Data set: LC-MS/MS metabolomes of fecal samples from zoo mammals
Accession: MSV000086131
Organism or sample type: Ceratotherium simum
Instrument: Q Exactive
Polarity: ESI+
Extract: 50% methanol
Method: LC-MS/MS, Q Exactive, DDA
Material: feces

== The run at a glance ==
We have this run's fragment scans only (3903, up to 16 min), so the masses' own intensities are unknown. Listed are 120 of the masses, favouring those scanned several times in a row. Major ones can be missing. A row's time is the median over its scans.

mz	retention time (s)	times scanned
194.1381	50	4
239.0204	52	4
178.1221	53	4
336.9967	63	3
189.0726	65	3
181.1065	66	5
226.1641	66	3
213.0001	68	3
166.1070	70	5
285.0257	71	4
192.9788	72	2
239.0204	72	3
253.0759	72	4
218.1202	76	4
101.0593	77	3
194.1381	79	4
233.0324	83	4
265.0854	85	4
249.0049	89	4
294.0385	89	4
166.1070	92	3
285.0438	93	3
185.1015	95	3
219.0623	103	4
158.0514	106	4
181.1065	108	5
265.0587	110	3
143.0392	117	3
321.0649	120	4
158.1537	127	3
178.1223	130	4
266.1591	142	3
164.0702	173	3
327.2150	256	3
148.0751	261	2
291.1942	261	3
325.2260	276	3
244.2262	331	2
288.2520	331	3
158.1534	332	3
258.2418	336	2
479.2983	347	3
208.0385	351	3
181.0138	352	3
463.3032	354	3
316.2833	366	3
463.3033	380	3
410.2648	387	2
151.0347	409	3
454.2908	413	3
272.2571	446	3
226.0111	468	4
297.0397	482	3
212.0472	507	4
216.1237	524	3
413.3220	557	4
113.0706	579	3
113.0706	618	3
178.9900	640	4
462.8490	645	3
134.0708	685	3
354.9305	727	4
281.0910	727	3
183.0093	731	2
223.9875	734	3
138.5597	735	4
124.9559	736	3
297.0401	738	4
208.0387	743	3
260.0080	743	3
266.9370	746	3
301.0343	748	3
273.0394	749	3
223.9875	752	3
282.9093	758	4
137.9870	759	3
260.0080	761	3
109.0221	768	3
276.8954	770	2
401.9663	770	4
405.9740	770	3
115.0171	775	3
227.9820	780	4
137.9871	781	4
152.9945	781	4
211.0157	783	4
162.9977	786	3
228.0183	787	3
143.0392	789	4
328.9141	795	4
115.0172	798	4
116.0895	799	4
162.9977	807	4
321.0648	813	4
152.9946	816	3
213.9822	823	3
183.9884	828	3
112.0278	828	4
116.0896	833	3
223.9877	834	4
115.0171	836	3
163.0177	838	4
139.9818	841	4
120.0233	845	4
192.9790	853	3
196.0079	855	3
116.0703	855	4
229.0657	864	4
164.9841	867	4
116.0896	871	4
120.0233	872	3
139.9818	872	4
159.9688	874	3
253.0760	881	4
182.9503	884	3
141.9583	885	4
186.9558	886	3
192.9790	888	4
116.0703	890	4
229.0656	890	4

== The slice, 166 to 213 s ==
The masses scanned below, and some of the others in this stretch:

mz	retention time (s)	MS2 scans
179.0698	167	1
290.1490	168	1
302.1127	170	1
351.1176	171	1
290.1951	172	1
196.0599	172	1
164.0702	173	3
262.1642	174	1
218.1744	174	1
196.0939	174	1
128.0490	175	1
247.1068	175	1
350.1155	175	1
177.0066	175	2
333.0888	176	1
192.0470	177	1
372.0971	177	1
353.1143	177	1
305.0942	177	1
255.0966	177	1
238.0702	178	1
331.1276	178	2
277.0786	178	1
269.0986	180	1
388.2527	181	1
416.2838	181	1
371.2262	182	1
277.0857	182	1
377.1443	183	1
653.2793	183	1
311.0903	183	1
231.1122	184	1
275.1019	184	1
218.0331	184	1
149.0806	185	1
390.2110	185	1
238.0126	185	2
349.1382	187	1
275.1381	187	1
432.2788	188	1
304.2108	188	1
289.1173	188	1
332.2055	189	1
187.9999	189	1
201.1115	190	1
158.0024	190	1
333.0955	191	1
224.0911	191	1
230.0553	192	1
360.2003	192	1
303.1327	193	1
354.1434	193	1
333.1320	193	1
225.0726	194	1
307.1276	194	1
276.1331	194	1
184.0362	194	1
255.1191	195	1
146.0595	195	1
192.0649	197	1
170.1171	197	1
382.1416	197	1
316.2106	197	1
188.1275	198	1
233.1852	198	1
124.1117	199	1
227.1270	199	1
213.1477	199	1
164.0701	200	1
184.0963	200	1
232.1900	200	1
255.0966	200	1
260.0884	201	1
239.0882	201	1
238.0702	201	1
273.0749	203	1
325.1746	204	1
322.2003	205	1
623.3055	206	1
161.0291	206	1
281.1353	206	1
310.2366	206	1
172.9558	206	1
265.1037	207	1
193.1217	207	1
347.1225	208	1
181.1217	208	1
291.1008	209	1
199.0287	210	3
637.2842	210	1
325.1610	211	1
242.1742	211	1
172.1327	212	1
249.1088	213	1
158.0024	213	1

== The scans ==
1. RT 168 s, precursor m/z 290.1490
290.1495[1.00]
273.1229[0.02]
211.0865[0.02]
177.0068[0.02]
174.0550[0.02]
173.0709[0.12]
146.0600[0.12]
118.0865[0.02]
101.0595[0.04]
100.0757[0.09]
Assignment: Ion formula C15H20N3O3+; adduct and structure open.

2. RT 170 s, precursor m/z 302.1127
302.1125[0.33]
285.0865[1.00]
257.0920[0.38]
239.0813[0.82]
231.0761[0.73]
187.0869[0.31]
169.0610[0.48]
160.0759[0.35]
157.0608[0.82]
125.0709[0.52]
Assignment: Ion formula C15H16N3O4+; adduct and structure open.

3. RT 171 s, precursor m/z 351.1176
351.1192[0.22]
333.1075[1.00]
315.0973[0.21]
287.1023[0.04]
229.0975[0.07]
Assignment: Ion formula C16H19N2O7+; adduct and structure open.

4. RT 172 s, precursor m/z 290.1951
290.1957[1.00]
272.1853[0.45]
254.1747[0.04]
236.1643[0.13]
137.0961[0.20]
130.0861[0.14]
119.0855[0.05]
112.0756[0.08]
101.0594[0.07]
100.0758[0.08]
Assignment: Ion C14H28NO5+, likely [M+H]+ of C14H27NO5; structure open.

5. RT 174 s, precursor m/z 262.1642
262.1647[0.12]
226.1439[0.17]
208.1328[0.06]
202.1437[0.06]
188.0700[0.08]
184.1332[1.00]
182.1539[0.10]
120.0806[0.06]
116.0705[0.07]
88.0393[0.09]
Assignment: Ion C12H24NO5+, likely [M+H]+ of C12H23NO5; structure open.

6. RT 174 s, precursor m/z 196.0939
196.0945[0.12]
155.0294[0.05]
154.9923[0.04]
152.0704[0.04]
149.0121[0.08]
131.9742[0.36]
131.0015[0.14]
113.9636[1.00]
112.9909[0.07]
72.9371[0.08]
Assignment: Reads as inorganic or metal-containing ion. This scan alone may not settle the call.

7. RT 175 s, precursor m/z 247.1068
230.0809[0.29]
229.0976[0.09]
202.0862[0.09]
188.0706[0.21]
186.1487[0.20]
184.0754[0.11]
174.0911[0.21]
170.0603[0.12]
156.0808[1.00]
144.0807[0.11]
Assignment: Ion C13H15N2O3+, likely [M+H]+ of C13H14N2O3; structure open.
Chance of each structure for C13H14N2O3 [M+H]+: 0.43 O=C(O)C1Cc2c([nH]c3ccccc23)C(CO)N1; 0.04 2-amino-5-(1H-indol-3-yl)-4-oxopentanoic acid, NC(CC(=O)Cc1c[nH]c2ccccc12)C(=O)O; 0.53 something else

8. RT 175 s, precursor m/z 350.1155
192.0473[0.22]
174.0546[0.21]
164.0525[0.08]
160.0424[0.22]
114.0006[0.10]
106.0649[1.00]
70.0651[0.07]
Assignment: [M+H]+ of Ampicillin (C16H19N3O4S); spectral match. CC1(C)SC2C(NC(=O)C(N)c3ccccc3)C(=O)N2C1C(=O)O. Compound class: Organoheterocyclic compounds / Lactams.

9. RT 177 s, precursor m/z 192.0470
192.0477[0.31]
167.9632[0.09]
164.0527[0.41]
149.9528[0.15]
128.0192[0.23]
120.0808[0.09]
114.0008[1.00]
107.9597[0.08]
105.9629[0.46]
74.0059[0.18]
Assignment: Neutral losses: CO to 164.0527, C6H6 to 114.0008. Best ion formula, uncertain: C10H10NOS+. This spectrum alone may not be enough to confirm it.

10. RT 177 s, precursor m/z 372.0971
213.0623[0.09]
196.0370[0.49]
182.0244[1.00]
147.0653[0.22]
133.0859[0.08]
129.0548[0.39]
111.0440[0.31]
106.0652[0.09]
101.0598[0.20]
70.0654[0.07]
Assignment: Appears at about the same time as scan 8, and the two masses fit one molecule, C16H19N3O4S, as [M+H]+ there and [M+Na]+ here. [M+Na]+ of C16H19N3O4S; probably Ampicillin, CC1(C)SC2C(NC(=O)C(N)c3ccccc3)C(=O)N2C1C(=O)O or a near isomer. Class: Lactams.

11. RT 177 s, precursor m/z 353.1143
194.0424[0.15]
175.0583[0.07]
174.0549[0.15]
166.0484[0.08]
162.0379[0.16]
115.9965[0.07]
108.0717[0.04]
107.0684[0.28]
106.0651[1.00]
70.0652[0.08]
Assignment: Small ions: 106.0651 C7H8N+, 70.0652 C4H8N+. No formula scored well. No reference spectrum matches.

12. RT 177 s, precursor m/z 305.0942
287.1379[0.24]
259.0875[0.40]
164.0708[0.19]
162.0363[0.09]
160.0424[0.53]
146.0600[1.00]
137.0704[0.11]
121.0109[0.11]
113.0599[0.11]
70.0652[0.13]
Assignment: Ion C15H17N2O3S+, likely [M+H]+ of C15H16N2O3S; structure open.
Chance of each structure: 0.15 CC1(C)SC2C(N=Cc3ccccc3)C(=O)N2C1C(=O)O as [M+H]+ (in silico); 0.07 CC1(C)SC2N(C(=O)C2(N)C(O)c2ccccc2)C1C(=O)O as [M+H-H2O]+; 0.78 something else

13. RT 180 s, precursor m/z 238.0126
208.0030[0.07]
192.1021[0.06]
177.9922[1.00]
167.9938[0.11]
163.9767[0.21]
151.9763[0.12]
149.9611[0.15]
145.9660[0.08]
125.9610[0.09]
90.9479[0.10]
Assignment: Reads as inorganic or metal-containing ion.

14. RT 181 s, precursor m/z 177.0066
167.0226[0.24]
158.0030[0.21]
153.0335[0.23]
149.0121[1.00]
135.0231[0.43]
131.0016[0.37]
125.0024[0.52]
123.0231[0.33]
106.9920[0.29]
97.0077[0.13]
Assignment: Reads as calcium adduct ion (CaC5H8NO2Na+).

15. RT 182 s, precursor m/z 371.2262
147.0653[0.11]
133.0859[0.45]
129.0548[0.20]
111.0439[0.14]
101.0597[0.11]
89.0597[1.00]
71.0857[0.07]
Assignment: [M+H]+ of C16H34O9, probably Octaethylene glycol, OCCOCCOCCOCCOCCOCCOCCOCCO.
Chance of each structure for C16H34O9 [M+H]+: 0.84 Octaethylene glycol, OCCOCCOCCOCCOCCOCCOCCOCCO; 0.16 something else

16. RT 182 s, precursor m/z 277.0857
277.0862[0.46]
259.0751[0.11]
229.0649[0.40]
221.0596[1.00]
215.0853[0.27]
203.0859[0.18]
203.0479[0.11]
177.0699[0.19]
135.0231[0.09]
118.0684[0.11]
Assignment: Neutral losses: H2O to 259.0751, C2H2O3 to 203.0859. Candidate ion formulas, none certain: C18H13O3+ 0.57. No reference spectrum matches.

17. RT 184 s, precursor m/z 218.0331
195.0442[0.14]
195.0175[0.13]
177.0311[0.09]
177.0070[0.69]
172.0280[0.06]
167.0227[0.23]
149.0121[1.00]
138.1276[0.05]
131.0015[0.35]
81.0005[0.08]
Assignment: Reads as metal adduct ion.

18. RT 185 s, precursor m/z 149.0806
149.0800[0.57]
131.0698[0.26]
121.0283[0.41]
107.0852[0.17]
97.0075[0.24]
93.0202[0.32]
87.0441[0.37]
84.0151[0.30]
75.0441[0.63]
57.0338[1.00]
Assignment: Neutral losses: H2O to 131.0698. Ion formula C6H13O4+; adduct and structure open.

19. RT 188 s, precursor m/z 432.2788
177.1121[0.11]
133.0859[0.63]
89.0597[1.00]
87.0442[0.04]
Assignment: [M+NH4]+ of C18H38O10, probably Nonaethylene glycol, OCCOCCOCCOCCOCCOCCOCCOCCOCCO. Class: Organooxygen compounds.
Chance of each structure for C18H38O10 [M+NH4]+: 0.87 Nonaethylene glycol, OCCOCCOCCOCCOCCOCCOCCOCCOCCO; 0.13 something else

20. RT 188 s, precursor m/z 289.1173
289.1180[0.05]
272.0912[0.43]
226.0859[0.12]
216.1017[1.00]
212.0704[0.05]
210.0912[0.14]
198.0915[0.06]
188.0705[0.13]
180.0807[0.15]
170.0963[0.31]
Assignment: Neutral losses: NH3 to 272.0912. [M+H]+ of C15H16N2O4; best candidate, uncertain: O=C(O)CCC1NC(C(=O)O)Cc2c1[nH]c1ccccc21. Class: Harmala alkaloids.
Chance of each structure for C15H16N2O4 [M+H]+: 0.59 O=C(O)CCC1NC(C(=O)O)Cc2c1[nH]c1ccccc21; 0.04 O=C(O)CCC1(C(=O)O)NCCc2c1[nH]c1ccccc21; 0.37 something else

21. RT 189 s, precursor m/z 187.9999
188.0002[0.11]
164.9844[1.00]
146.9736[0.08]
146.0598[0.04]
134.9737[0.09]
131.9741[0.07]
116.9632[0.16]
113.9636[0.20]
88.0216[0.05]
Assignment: Reads as inorganic or metal-containing ion.

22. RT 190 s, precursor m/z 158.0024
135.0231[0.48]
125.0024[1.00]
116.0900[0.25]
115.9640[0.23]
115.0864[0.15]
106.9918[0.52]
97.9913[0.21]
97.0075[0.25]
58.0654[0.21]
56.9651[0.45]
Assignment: Reads as calcium adduct ion (CaC6H4N3+).

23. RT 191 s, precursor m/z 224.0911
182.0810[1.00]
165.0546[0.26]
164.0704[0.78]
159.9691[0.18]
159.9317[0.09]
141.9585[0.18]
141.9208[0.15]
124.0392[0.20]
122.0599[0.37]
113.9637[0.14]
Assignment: Neutral losses: C2H2O to 182.0810, C2H4O2 to 164.0704. Ion C11H14NO4+, likely [M+H]+ of C11H13NO4; structure open. This scan alone may not settle the call.

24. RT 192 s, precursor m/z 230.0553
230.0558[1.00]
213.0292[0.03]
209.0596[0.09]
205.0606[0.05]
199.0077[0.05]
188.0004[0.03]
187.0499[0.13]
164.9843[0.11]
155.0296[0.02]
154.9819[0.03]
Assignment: Neutral losses: NH3 to 213.0292, HNCO to 187.0499. No formula scored well. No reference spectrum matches.

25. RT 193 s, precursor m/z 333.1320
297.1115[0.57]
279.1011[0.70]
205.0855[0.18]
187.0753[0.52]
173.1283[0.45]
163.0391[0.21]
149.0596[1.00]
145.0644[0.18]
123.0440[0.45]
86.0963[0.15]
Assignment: Neutral losses: 2 H2O to 297.1115, 3 H2O to 279.1011, C6H10O4 to 187.0753. Small ions: 173.1283 C8H17N2O2+, 123.0440 C7H7O2+, 86.0963 C5H12N+. No formula scored well. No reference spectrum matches.

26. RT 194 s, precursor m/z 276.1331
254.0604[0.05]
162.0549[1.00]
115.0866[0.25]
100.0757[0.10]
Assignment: Best ion formula, uncertain: C14H18N3O3+.

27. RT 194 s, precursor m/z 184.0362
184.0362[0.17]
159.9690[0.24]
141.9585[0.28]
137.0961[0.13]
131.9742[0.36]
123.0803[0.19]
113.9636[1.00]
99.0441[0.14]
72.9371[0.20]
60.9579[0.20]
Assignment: Reads as inorganic or metal-containing ion.

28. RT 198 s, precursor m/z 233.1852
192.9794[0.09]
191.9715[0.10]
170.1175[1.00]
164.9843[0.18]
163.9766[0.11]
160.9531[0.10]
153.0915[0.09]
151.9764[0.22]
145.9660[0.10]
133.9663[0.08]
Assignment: Best ion formula, uncertain: C11H25N2O3+. This ion alone may not settle the call.

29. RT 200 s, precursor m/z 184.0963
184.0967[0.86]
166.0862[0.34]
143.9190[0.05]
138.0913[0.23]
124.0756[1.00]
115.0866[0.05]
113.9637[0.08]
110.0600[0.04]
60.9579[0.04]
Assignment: Neutral losses: H2O to 166.0862, CH2O2 to 138.0913, C2H4O2 to 124.0756. Ion C9H14NO3+, likely [M+H]+ of C9H13NO3; structure open.

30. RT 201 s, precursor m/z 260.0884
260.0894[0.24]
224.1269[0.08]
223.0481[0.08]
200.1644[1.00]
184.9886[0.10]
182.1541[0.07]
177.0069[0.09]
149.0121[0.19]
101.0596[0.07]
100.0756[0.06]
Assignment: Small ions: 101.0596 C5H9O2+, 100.0756 C5H10NO+. No formula scored well. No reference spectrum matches.

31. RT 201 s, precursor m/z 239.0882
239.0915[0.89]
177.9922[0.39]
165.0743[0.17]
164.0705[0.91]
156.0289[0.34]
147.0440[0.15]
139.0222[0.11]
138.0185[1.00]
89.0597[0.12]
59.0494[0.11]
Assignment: Small ions: 89.0597 C4H9O2+, 59.0494 C3H7O+. No formula scored well. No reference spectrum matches.

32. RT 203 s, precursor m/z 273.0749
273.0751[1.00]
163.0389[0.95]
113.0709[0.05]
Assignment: [M+H]+ of C15H12O5; a weak lead is butein, O=C(C=Cc1ccc(O)c(O)c1)c1ccc(O)cc1O or something close to it.
Chance of each structure for C15H12O5 [M+H]+: 0.17 butein, O=C(C=Cc1ccc(O)c(O)c1)c1ccc(O)cc1O; 0.83 something else

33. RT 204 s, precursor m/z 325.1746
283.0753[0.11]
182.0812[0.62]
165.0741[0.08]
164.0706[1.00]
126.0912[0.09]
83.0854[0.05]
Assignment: Best ion formula, uncertain: C16H25N2O5+. This ion alone may not settle the call.

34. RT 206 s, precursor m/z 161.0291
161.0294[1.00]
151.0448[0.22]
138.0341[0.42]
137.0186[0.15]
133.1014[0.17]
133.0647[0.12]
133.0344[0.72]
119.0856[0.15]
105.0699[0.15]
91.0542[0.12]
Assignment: Reads as magnesium adduct ion (MgC4H9O5+).

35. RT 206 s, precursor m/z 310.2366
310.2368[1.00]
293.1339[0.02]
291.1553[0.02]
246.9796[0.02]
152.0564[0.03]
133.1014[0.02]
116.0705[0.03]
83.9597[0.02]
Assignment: Best ion formula, uncertain: C18H32NO3+. This scan alone may not settle the call.

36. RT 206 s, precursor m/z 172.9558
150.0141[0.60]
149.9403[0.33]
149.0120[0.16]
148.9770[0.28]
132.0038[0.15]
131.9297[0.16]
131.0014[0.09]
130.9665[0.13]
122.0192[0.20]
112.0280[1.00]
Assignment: Reads as inorganic or metal-containing ion. This scan alone may not settle the call.

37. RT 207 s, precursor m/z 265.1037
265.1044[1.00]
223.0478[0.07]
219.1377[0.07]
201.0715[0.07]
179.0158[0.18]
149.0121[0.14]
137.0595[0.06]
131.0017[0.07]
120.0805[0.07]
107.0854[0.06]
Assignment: Small ions: 120.0805 C8H10N+, 107.0854 C8H11+. No formula scored well. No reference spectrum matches.

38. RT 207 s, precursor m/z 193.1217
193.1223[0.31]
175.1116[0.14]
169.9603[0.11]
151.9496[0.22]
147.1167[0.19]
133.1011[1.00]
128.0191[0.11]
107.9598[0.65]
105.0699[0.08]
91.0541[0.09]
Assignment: Neutral losses: H2O to 175.1116, CH2O2 to 147.1167, C2H4O2 to 133.1011. [M+H-H2O]+ of C12H18O3; best candidate, uncertain: Jasmonic acid, CCC=CCC1C(=O)CCC1CC(=O)O.
Chance of each structure: 0.59 Jasmonic acid, CCC=CCC1C(=O)CCC1CC(=O)O as [M+H-H2O]+; 0.04 3a,4,5,5a,6,7,8,9b-octahydro-3H-benzo[g][1]benzofuran-2-one, O=C1CC2CCC3CCCC=C3C2O1 as [M+H]+; 0.04 C=C1CC2CCCC3CC(=O)OC23C1 as [M+H]+; 0.33 something else

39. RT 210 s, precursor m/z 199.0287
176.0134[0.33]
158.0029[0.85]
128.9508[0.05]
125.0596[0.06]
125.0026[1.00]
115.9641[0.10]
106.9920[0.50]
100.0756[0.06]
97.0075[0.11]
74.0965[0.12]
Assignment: Small ions: 125.0596 C7H9O2+. No formula scored well. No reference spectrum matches.

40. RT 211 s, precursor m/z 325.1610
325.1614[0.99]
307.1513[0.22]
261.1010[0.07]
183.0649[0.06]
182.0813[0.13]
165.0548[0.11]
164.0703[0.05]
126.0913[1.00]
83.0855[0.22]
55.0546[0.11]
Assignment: Neutral losses: H2O to 307.1513. Best ion formula, uncertain: C15H26NaO6+.

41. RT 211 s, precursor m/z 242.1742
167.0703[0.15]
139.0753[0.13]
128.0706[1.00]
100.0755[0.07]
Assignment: Ion C13H24NO3+, likely [M+H]+ of C13H23NO3; structure open.

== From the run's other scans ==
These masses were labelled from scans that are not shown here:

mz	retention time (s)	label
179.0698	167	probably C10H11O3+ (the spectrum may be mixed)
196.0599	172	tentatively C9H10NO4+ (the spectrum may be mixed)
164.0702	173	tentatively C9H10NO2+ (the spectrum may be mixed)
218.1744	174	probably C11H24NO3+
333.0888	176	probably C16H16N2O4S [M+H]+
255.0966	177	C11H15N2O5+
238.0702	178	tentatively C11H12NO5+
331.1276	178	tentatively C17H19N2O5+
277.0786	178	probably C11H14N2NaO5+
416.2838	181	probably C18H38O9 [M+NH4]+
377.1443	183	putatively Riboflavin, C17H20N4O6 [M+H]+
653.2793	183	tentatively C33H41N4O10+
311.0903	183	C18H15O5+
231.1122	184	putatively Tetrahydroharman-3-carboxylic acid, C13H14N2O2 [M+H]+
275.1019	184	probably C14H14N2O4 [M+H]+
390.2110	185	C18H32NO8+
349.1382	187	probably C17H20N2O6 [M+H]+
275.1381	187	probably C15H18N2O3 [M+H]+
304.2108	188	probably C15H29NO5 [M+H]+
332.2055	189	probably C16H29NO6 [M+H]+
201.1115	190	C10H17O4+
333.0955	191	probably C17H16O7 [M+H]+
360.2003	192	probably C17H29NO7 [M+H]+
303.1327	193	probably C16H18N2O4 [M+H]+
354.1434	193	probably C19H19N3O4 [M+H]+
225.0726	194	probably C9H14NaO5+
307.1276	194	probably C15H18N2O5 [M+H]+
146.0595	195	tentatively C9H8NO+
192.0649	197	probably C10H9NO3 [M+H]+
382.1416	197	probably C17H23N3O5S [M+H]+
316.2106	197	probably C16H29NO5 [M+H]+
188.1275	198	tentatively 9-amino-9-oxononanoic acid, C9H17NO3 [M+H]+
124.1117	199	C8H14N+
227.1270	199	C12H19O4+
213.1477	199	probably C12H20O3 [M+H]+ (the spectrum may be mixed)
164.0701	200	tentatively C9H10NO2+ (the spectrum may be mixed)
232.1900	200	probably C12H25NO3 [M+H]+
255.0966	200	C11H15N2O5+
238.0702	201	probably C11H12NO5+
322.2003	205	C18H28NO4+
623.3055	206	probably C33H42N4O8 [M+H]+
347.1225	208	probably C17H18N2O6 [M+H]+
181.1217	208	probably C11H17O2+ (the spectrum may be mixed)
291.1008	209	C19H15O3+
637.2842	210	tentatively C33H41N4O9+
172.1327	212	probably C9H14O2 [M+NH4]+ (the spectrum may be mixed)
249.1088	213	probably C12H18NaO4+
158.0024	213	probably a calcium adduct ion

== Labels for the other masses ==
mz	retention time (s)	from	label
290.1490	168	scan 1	C15H20N3O3+
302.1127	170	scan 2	C15H16N3O4+
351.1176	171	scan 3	C16H19N2O7+
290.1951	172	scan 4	probably C14H27NO5 [M+H]+
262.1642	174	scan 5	probably C12H23NO5 [M+H]+
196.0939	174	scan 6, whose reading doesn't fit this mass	no label
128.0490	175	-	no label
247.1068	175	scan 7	probably C13H14N2O3 [M+H]+
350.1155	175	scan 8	putatively Ampicillin, C16H19N3O4S [M+H]+
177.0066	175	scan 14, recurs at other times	probably a calcium adduct ion (perhaps background, or a peak's tail)
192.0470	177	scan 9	tentatively C10H10NOS+
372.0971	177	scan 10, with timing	probably [M+Na]+ of the molecule that gives 350.1155 (putatively Ampicillin)
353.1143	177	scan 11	no label
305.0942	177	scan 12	probably C15H16N2O3S [M+H]+
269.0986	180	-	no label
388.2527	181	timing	probably [M+NH4]+ of the molecule that gives 371.2262 (likely Octaethylene glycol), usually a lab contaminant
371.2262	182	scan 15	likely Octaethylene glycol, C16H34O9 [M+H]+, usually a lab contaminant
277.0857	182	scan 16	no label
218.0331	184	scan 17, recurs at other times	probably a metal adduct ion (perhaps background, or a peak's tail)
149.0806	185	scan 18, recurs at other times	probably C6H13O4+ (perhaps background, or a peak's tail)
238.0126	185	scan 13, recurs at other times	probably an inorganic or metal-containing ion (perhaps background, or a peak's tail)
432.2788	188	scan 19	likely Nonaethylene glycol, C18H38O10 [M+NH4]+, usually a lab contaminant
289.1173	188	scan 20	tentatively O=C(O)CCC1NC(C(=O)O)Cc2c1[nH]c1ccccc21, C15H16N2O4 [M+H]+
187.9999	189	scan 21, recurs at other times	probably an inorganic or metal-containing ion (perhaps background, or a peak's tail)
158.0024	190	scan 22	probably a calcium adduct ion
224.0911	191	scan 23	probably C11H13NO4 [M+H]+
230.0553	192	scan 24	no label
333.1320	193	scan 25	no label
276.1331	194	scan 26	tentatively C14H18N3O3+
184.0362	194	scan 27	probably an inorganic or metal-containing ion
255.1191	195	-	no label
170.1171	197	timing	probably [M+H-H2O]+ of the molecule that gives 188.1275 (tentatively 9-amino-9-oxononanoic acid)
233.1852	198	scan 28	tentatively C11H25N2O3+
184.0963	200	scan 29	probably C9H13NO3 [M+H]+
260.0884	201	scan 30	no label
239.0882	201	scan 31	no label
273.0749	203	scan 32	tentatively butein or an isomer, C15H12O5 [M+H]+
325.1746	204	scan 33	tentatively C16H25N2O5+
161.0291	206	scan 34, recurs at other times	probably a magnesium adduct ion (perhaps background, or a peak's tail)
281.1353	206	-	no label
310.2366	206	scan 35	tentatively C18H32NO3+
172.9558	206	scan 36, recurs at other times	probably an inorganic or metal-containing ion (perhaps background, or a peak's tail)
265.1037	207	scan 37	no label
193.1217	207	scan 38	tentatively Jasmonic acid, C12H18O3 [M+H-H2O]+
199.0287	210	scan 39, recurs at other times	no label (perhaps background, or a peak's tail)
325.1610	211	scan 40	tentatively C15H26NaO6+
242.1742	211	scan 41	probably C13H23NO3 [M+H]+

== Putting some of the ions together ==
- At 175 s, 2 masses probably come from one molecule, putatively Ampicillin (C16H19N3O4S): 350.1155 [M+H]+ and 372.0971 [M+Na]+.
- At 182 s, 2 masses probably come from one molecule, likely Octaethylene glycol (C16H34O9), usually a lab contaminant: 371.2262 [M+H]+ and 388.2527 [M+NH4]+.
- At 198 s, 2 masses probably come from one molecule, tentatively 9-amino-9-oxononanoic acid (C9H17NO3): 188.1275 [M+H]+ and 170.1171 [M+H-H2O]+.